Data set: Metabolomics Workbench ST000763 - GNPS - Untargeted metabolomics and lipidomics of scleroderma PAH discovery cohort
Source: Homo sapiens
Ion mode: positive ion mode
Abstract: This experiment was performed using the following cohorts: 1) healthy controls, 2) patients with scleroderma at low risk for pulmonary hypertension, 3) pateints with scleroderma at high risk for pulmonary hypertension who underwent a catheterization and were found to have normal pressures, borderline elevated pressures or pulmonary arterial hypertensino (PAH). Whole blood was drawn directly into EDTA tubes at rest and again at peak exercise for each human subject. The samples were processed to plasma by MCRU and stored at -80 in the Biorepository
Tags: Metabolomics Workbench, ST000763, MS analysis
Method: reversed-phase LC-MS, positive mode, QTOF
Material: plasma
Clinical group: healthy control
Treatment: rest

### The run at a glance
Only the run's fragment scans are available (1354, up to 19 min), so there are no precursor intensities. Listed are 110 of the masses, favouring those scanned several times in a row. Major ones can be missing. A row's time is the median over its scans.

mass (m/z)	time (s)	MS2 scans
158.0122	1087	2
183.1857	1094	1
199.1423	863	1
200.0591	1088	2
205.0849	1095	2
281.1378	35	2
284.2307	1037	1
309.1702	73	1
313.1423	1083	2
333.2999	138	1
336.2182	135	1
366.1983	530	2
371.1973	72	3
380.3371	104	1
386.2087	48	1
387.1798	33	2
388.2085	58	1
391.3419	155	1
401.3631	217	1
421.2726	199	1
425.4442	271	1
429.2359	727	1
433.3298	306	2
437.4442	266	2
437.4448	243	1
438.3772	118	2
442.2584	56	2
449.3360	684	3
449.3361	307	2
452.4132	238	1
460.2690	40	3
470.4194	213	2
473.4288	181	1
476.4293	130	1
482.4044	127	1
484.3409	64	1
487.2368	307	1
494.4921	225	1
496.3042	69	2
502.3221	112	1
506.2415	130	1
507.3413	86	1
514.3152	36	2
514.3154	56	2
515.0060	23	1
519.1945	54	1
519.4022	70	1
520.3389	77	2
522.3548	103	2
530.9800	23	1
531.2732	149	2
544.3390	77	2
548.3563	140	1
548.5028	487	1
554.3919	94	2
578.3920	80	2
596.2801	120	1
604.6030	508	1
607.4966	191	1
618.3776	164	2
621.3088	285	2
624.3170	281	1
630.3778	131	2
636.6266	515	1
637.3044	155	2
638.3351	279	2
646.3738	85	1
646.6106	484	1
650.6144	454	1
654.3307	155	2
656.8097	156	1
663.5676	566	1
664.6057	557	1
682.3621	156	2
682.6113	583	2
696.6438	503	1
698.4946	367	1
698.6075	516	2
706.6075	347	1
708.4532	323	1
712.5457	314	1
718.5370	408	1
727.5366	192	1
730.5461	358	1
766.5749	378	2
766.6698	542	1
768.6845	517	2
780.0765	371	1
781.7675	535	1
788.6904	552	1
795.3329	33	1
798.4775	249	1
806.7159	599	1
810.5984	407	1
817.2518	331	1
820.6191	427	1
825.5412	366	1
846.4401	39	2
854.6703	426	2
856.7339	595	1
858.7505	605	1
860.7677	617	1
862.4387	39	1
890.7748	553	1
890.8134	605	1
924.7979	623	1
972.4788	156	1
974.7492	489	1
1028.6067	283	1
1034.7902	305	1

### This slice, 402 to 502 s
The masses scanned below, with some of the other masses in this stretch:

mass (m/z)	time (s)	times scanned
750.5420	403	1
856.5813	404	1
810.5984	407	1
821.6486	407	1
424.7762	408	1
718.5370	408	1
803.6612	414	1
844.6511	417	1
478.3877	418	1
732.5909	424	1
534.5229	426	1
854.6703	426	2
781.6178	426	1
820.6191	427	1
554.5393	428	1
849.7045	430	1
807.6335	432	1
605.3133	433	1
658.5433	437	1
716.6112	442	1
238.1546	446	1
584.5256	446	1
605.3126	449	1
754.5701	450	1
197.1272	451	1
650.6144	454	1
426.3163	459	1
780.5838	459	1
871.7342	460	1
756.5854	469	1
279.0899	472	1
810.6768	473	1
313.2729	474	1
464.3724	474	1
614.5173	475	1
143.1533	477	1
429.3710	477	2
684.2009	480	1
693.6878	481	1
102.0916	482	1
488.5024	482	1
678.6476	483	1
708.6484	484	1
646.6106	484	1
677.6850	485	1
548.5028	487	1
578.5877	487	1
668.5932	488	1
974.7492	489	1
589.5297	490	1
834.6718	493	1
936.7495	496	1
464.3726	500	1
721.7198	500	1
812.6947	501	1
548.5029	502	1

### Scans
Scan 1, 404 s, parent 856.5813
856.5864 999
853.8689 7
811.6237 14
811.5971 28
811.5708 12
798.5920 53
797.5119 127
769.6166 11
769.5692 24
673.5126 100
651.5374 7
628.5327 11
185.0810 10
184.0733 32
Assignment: Ion C48H84NNaO8P+, likely [M+Na]+ of C48H84NO8P; structure open.

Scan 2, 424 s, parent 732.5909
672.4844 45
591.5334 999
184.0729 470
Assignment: Likely the lipid PC O-33:1 (C41H82NO7P, [M+H]+).

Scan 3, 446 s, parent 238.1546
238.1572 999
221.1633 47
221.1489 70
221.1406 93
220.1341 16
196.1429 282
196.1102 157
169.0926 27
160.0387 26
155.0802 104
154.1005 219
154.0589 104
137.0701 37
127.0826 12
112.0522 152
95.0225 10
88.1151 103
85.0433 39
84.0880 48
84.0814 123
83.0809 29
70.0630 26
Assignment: Best ion formula, uncertain: C12H20N3O2+. A better scan would help confirm this.

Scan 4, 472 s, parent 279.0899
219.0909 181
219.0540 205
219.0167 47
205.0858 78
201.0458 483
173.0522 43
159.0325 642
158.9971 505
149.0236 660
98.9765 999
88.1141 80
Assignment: Reads as metal adduct ion.

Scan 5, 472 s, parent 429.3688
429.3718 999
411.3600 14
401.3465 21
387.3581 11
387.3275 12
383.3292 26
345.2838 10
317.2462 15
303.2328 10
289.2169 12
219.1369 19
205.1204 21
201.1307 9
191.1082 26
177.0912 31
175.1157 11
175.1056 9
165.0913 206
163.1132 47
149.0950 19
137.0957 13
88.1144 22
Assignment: The ion is C29H49O2+. A better scan would help confirm this.

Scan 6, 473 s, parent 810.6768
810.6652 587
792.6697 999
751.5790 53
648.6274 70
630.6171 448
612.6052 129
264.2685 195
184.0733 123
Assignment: Tentatively the lipid HexCer 42:2;O2 (C48H91NO8, [M+H]+).

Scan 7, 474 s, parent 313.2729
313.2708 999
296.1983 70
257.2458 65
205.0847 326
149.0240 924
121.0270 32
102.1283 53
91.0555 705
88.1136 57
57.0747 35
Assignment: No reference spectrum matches. No confident formula. Low-mass fragments fit 102.1283 C6H16N+, 91.0555 C7H7+. Commonly read as 91.0555 (benzyl or tropylium), though other structures fit.

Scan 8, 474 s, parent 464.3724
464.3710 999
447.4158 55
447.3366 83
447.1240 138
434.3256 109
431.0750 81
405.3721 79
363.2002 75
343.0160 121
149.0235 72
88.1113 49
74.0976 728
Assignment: Fragment formulas: 434.3256 C26H44NO4+, 405.3721 C27H49O2+, 149.0235 C8H5O3+, 74.0976 C4H12N+. Best ion formula, uncertain: C28H50NO4+.

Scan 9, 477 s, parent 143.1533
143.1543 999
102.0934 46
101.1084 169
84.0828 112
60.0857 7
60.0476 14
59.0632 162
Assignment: Ion C8H19N2+, likely [M+H]+ of C8H18N2; structure open.

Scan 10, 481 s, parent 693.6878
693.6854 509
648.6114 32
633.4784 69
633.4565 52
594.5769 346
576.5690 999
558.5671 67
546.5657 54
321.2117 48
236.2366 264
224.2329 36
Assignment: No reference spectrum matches. Formula candidates: C44H89N2O3+ 0.15.

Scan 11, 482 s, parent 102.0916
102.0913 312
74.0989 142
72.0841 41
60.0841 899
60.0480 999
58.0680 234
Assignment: Best ion formula, uncertain: C5H12NO+.

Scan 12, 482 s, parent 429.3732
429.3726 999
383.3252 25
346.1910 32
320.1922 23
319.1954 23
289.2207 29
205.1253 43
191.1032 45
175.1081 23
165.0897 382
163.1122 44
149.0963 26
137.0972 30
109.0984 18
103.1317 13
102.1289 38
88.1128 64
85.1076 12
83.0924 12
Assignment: Assigned ions: 163.1122 C11H15O+, 137.0972 C9H13O+. Best ion formula, uncertain: C29H49O2+.

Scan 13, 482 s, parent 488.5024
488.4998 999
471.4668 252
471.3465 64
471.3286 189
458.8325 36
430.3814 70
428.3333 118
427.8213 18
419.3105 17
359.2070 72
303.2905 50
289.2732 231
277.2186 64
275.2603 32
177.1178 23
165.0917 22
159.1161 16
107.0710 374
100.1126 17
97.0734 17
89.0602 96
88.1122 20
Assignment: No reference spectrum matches. No confident formula. Low-mass fragments fit 107.0710 C4H11O3+, 89.0602 C4H9O2+, 88.1122 C5H14N+. Commonly read as 89.0602 (polyethylene glycol unit), though other structures fit.

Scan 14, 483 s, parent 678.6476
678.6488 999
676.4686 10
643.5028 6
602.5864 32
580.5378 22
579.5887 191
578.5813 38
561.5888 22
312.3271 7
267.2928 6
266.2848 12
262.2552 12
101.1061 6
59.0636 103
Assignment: Reads as inorganic or metal-containing ion.

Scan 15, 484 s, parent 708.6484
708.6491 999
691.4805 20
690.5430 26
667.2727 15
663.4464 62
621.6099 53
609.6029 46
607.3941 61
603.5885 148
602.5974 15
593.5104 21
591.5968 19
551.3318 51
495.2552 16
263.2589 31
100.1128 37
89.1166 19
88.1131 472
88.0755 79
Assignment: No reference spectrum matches. No confident formula. Low-mass fragments fit 100.1128 C6H14N+, 88.1131 C5H14N+, 88.0755 C4H10NO+.

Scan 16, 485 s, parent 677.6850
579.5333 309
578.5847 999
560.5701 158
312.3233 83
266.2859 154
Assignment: Reads as inorganic or metal-containing ion.

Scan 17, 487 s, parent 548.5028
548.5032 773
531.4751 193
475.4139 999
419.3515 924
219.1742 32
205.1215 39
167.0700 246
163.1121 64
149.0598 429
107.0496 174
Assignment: Fragment formulas: 475.4139 C31H55O3+, 419.3515 C27H47O3+, 149.0598 C9H9O2+. [M+NH4]+ of C35H62O3; probably Irganox 1076, CCCCCCCCCCCCCCCCCCOC(=O)CCc1cc(C(C)(C)C)c(O)c(C(C)(C)C)c1 or a near isomer. Likely class: Fatty Acyls.
Structure candidates for C35H62O3 [M+NH4]+, most likely first:
  Irganox 1076, CCCCCCCCCCCCCCCCCCOC(=O)CCc1cc(C(C)(C)C)c(O)c(C(C)(C)C)c1: 0.39
  octadecyl 3-(2,3-ditert-butyl-4-hydroxyphenyl)propanoate, CCCCCCCCCCCCCCCCCCOC(=O)CCc1ccc(O)c(C(C)(C)C)c1C(C)(C)C: 0.03
  something else: 0.58

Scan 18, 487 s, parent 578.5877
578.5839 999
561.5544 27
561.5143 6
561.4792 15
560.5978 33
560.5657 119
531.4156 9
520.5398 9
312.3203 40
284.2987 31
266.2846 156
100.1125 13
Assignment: The ion is C38H76NO2+. A better scan would help confirm this.

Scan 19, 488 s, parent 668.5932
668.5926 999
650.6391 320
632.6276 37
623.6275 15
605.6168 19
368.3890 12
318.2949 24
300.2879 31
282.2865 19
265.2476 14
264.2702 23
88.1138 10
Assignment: The ion is C42H79NNaO3+. This ion alone may not settle the call.

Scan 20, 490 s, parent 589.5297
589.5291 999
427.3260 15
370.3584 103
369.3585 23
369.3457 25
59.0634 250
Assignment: The ion is C37H69N2O3+. This ion alone may not settle the call.

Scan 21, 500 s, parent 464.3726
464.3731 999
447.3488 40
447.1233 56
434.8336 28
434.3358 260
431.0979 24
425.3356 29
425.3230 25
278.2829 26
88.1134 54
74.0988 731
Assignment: Best ion formula, uncertain: C28H50NO4+. A better scan would help confirm this.

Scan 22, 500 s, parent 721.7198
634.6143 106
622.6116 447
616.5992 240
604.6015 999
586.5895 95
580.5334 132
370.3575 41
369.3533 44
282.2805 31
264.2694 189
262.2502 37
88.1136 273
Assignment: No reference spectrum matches. Formula candidates: C46H93N2O3+ 0.11.

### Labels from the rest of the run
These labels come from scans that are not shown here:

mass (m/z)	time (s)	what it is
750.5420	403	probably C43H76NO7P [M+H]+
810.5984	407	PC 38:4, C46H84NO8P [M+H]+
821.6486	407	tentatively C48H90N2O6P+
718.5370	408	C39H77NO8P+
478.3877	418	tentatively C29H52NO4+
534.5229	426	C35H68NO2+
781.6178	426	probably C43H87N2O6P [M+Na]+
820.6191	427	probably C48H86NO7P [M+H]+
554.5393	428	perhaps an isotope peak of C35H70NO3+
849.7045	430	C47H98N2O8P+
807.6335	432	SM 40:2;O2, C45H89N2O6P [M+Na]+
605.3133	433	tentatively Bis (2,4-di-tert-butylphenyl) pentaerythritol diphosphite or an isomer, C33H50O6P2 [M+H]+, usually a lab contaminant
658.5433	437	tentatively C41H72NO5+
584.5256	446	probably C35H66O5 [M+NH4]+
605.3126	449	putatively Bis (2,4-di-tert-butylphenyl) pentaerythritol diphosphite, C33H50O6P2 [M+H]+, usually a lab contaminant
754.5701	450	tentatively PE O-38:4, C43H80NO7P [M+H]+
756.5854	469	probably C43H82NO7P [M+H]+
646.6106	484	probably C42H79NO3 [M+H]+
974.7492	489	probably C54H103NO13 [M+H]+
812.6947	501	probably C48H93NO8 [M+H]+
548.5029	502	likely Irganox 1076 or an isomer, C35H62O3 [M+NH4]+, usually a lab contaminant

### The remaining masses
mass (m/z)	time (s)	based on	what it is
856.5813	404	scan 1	probably C48H84NO8P [M+Na]+
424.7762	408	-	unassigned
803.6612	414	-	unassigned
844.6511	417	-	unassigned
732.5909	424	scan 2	likely PC O-33:1, C41H82NO7P [M+H]+
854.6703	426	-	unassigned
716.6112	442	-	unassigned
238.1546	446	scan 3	tentatively C12H20N3O2+
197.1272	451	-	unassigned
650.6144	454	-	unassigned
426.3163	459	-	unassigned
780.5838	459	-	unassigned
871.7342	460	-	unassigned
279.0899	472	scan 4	probably a metal adduct ion
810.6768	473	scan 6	tentatively HexCer 42:2;O2, C48H91NO8 [M+H]+
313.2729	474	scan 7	unassigned
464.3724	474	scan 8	tentatively C28H50NO4+
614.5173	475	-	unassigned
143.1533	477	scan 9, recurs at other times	probably C8H18N2 [M+H]+ (perhaps background, or a peak's tail)
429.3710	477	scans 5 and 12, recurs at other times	probably C29H49O2+ (perhaps background, or a peak's tail)
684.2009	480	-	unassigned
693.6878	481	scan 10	unassigned
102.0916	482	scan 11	tentatively C5H12NO+
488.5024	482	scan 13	unassigned
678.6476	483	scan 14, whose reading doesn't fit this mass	unassigned
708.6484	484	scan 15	unassigned
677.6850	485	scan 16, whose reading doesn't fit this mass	unassigned
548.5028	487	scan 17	likely Irganox 1076 or an isomer, C35H62O3 [M+NH4]+, usually a lab contaminant
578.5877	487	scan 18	probably C38H76NO2+
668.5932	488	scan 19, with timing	probably [M+Na]+ of the molecule that gives 646.6106 (C42H79NO3)
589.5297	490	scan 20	probably C37H69N2O3+
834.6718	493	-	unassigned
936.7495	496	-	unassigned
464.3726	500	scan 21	tentatively C28H50NO4+
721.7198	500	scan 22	unassigned

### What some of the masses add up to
- At 484 s, 2 masses probably come from one molecule, C42H79NO3: 646.6106 [M+H]+ and 668.5932 [M+Na]+.